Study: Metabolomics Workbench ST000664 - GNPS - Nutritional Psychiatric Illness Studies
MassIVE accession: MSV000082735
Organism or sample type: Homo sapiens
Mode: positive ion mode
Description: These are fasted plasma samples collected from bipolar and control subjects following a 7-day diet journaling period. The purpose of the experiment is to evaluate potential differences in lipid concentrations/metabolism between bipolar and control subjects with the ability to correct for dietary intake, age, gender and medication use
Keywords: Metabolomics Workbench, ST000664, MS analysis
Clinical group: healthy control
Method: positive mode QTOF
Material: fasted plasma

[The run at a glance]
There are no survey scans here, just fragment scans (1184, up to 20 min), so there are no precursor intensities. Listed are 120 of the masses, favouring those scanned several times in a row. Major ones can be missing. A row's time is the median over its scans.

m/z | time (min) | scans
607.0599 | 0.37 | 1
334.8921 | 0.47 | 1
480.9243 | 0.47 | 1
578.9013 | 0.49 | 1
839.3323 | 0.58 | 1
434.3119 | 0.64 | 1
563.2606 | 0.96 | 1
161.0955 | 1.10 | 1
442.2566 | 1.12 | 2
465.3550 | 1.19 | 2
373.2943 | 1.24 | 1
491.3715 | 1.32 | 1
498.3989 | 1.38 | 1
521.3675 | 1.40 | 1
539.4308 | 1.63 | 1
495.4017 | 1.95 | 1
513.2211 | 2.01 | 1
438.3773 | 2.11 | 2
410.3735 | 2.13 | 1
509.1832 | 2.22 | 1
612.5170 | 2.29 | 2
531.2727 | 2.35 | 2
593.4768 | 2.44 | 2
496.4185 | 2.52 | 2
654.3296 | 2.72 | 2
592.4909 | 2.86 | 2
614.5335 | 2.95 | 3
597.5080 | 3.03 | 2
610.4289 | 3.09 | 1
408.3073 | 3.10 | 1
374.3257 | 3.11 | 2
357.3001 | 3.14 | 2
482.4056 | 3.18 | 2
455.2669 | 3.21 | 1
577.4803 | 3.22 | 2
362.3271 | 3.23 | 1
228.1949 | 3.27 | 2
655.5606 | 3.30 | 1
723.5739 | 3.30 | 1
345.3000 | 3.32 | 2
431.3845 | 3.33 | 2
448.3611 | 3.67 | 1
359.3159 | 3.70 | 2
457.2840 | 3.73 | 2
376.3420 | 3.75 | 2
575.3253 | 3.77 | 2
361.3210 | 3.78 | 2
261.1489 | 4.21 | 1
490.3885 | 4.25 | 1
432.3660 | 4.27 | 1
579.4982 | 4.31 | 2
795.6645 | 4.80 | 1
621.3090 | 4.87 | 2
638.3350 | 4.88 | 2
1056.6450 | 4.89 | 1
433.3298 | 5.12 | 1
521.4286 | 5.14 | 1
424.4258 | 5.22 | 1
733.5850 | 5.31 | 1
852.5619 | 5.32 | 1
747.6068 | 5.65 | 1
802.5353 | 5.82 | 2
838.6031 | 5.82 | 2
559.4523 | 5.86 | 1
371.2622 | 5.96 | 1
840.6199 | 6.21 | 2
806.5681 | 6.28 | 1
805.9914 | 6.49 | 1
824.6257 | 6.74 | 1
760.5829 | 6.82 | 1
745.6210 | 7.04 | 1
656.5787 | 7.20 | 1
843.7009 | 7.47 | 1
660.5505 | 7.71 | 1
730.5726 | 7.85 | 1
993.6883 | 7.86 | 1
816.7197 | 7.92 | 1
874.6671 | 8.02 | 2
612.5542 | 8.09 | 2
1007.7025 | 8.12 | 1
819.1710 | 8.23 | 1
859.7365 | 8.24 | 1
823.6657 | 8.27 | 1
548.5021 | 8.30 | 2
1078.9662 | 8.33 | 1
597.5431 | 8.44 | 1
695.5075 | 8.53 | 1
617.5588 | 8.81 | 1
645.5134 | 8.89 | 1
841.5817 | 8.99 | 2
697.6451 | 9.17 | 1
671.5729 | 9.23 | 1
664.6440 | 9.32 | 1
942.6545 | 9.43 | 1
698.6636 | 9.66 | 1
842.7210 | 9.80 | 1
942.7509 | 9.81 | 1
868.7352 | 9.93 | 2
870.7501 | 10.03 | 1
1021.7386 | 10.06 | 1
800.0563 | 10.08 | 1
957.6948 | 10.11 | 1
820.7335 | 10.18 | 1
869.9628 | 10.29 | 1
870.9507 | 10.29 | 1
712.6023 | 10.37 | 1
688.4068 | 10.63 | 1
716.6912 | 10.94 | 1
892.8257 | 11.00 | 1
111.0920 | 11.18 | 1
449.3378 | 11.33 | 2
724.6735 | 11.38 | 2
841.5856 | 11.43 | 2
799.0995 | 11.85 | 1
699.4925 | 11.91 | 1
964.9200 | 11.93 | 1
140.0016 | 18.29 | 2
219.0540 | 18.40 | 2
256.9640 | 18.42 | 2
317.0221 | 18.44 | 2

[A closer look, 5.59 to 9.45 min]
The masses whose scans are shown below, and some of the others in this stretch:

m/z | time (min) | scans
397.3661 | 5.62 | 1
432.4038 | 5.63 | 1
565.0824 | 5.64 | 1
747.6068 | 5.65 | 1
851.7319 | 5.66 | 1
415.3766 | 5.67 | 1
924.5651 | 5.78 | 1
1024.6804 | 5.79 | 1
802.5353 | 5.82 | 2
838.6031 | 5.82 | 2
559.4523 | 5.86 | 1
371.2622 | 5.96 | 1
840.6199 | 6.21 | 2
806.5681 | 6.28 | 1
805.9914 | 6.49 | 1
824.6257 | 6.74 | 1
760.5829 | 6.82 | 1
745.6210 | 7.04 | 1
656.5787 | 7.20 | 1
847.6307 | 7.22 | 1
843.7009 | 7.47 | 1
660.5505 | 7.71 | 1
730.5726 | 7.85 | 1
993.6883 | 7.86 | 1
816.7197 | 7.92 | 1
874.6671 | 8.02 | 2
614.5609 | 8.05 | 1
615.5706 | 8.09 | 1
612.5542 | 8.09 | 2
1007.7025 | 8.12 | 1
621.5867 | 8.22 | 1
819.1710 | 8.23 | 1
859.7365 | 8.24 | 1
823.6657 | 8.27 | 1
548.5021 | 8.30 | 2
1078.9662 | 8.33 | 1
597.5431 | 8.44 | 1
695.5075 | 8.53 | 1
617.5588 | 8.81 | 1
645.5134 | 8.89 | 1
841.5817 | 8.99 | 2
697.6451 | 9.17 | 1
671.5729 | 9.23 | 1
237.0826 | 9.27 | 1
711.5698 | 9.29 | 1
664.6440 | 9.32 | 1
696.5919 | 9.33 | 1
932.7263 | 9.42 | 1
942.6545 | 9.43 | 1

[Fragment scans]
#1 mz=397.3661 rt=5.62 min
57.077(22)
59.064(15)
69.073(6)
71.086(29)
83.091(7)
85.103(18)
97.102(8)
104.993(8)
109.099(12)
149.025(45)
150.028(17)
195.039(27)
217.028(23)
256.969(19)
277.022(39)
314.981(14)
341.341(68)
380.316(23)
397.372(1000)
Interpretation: Ion formula probably C25H49O3+. Another ion of the same compound would help confirm this.

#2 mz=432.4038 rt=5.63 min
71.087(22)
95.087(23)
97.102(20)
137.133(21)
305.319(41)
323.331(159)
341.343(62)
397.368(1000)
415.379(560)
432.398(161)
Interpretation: Tentatively the lipid MG 22:0 (C25H50O4, [M+NH4]+).
Peak formulas, by exact mass: 415.379 = C25H51O4+; 397.368 = C25H49O3+; 341.343 = C22H45O2+; 323.331 = C22H43O+; 305.319 = C22H41+

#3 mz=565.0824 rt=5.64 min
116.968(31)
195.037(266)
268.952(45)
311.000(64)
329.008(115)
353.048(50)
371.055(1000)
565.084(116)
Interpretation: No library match. Candidate ion formulas, none certain: C27H22N2O8PS+, score 0.09.

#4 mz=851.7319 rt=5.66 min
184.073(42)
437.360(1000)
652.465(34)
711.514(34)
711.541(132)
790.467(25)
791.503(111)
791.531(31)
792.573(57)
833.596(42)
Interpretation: Appears at about the same time as scan 2, and the two masses fit one molecule, C25H50O4, as [M+NH4]+ there and [2M+Na]+ here. That would make the ion C50H100NaO8+.

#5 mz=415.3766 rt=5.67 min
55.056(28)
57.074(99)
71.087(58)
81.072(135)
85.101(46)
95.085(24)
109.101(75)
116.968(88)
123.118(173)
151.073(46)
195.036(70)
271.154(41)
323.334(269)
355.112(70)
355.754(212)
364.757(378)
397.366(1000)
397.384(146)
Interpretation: Comes out with scan 2, and together they fit one molecule, C25H50O4, as [M+NH4]+ there and [M+H]+ here. Tentatively the lipid MG 22:0 (C25H50O4, [M+H]+). A better scan would help confirm this.
Peak formulas, by exact mass: 397.366 = C25H49O3+; 323.334 = C22H43O+; 123.118 = C9H15+; 109.101 = C8H13+; 85.101 = C6H13+; 71.087 = C5H11+

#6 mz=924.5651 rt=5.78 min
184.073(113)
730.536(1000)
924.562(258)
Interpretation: Ion formula probably C51H84NNaO10P+. Another ion of the same compound would help confirm this.

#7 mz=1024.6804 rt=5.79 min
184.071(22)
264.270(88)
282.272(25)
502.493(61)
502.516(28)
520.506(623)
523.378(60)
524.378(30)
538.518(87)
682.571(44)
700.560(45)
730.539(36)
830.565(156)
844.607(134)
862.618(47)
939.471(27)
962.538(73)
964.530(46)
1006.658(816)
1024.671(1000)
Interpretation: Composition C52H98NO18+; not identified further.

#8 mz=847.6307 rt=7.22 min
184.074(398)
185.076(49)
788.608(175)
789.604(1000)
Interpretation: Tentatively the lipid PC O-42:7 (C50H88NO7P, [M+H]+). What was isolated is the M+1 isotope of that ion.

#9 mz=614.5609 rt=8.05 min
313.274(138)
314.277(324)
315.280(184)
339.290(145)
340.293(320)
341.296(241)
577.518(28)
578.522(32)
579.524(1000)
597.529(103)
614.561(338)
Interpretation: Composition C37H74NO5+; not identified further. Likely class: Glycerolipids. What was isolated is the M+2 isotope of that ion.

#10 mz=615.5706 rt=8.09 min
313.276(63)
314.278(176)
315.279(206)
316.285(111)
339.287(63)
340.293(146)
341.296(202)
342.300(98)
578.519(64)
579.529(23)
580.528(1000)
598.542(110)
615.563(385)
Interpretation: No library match. Candidate ion formulas, none certain: C36H75N2O5+, score 0.31.

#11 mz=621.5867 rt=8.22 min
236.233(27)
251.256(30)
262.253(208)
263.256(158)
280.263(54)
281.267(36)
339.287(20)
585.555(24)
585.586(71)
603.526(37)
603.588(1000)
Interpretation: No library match. Candidate ion formulas, none certain: C39H77N2O3+, score 0.09.

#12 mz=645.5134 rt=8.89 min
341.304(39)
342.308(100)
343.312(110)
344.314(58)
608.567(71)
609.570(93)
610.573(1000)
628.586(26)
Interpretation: Reads as inorganic or metal-containing ion.

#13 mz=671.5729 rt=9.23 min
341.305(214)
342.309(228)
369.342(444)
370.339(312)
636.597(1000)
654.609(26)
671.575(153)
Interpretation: Ion formula probably C47H75O2+. A better scan would help confirm this. Some main peaks are unassigned, so the spectrum may be mixed.

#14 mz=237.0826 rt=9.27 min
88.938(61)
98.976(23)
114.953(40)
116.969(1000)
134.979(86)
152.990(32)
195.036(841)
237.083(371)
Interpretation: Reads as inorganic or metal-containing ion.

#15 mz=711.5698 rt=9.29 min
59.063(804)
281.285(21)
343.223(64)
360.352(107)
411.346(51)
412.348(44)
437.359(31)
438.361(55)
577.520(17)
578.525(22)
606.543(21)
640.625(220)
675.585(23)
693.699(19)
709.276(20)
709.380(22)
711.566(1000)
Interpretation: Composition C47H76NaO3+; not identified further. Another ion of the same compound would help confirm this.

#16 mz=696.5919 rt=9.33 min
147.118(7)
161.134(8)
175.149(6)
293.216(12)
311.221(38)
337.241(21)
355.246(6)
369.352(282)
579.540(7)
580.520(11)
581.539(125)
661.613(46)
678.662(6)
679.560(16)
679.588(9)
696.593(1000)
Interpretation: Ion formula probably C45H78NO4+. Likely class: Steroids and steroid derivatives.
Peak formulas, by exact mass: 696.593 = C45H78NO4+ precursor; 369.352 = C27H45+; 311.221 = C18H31O4+

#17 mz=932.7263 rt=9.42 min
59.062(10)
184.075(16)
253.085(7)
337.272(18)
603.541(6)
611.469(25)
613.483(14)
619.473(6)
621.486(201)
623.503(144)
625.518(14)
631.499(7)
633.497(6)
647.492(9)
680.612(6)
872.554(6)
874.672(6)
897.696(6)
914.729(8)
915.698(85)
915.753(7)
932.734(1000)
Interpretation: Ion formula probably C59H98NO7+.
Peak formulas, by exact mass: 932.734 = C59H98NO7+ precursor; 647.492 = C39H67O7+; 625.518 = C41H69O4+; 623.503 = C41H67O4+; 621.486 = C41H65O4+; 613.483 = C39H65O5+; 611.469 = C39H63O5+; 337.272 = C21H37O3+; 184.075 = C12H10NO+

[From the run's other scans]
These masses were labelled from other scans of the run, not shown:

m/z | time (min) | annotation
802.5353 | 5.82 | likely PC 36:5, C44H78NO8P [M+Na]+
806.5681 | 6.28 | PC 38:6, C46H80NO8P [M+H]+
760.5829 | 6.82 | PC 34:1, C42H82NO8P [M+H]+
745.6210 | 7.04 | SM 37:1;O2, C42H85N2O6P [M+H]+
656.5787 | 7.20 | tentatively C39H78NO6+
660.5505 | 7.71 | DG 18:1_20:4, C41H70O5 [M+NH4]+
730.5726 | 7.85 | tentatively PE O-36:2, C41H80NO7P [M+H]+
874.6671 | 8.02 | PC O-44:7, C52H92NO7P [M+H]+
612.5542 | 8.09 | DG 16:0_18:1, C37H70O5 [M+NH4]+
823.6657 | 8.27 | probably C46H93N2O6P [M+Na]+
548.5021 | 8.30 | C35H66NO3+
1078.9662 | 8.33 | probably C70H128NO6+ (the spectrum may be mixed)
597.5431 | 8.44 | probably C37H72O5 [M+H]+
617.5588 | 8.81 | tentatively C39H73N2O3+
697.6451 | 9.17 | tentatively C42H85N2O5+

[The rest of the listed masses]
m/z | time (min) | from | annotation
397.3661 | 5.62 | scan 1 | tentatively C25H49O3+
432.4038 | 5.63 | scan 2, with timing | probably [M+NH4]+ of the molecule that gives 415.3766 (tentatively MG 22:0)
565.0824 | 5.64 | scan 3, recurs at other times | not assigned (perhaps background, or a peak's tail)
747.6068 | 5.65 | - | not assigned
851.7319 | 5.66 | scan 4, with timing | probably [2M+Na]+ of the molecule that gives 415.3766 (tentatively MG 22:0)
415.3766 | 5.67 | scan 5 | tentatively MG 22:0, C25H50O4 [M+H]+
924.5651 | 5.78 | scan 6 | tentatively C51H84NNaO10P+
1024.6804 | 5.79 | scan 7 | probably C52H98NO18+
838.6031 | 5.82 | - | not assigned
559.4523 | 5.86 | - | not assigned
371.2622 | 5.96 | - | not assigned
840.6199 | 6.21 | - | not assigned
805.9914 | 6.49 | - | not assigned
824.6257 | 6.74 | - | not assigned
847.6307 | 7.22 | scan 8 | perhaps an isotope peak of C50H89NO7P+
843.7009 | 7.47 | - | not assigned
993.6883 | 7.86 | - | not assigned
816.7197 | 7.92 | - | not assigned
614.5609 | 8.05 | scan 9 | perhaps an isotope peak of C37H74NO5+
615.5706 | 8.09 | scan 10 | not assigned
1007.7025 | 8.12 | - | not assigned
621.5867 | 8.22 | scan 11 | not assigned
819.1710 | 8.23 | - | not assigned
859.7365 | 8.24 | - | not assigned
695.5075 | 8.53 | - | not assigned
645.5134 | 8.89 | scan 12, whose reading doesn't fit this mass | not assigned
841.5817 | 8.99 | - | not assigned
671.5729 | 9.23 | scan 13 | tentatively C47H75O2+ (the spectrum may be mixed)
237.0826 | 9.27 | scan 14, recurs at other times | probably an inorganic or metal-containing ion (perhaps background, or a peak's tail)
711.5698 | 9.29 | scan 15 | probably C47H76NaO3+
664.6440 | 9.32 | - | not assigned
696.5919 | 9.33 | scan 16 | tentatively C45H78NO4+
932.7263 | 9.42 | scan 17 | tentatively C59H98NO7+
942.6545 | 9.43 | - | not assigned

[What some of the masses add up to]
- At 5.67 min, 3 masses probably come from one molecule, tentatively MG 22:0 (C25H50O4): 415.3766 [M+H]+, 432.4038 [M+NH4]+ and 851.7319 [2M+Na]+.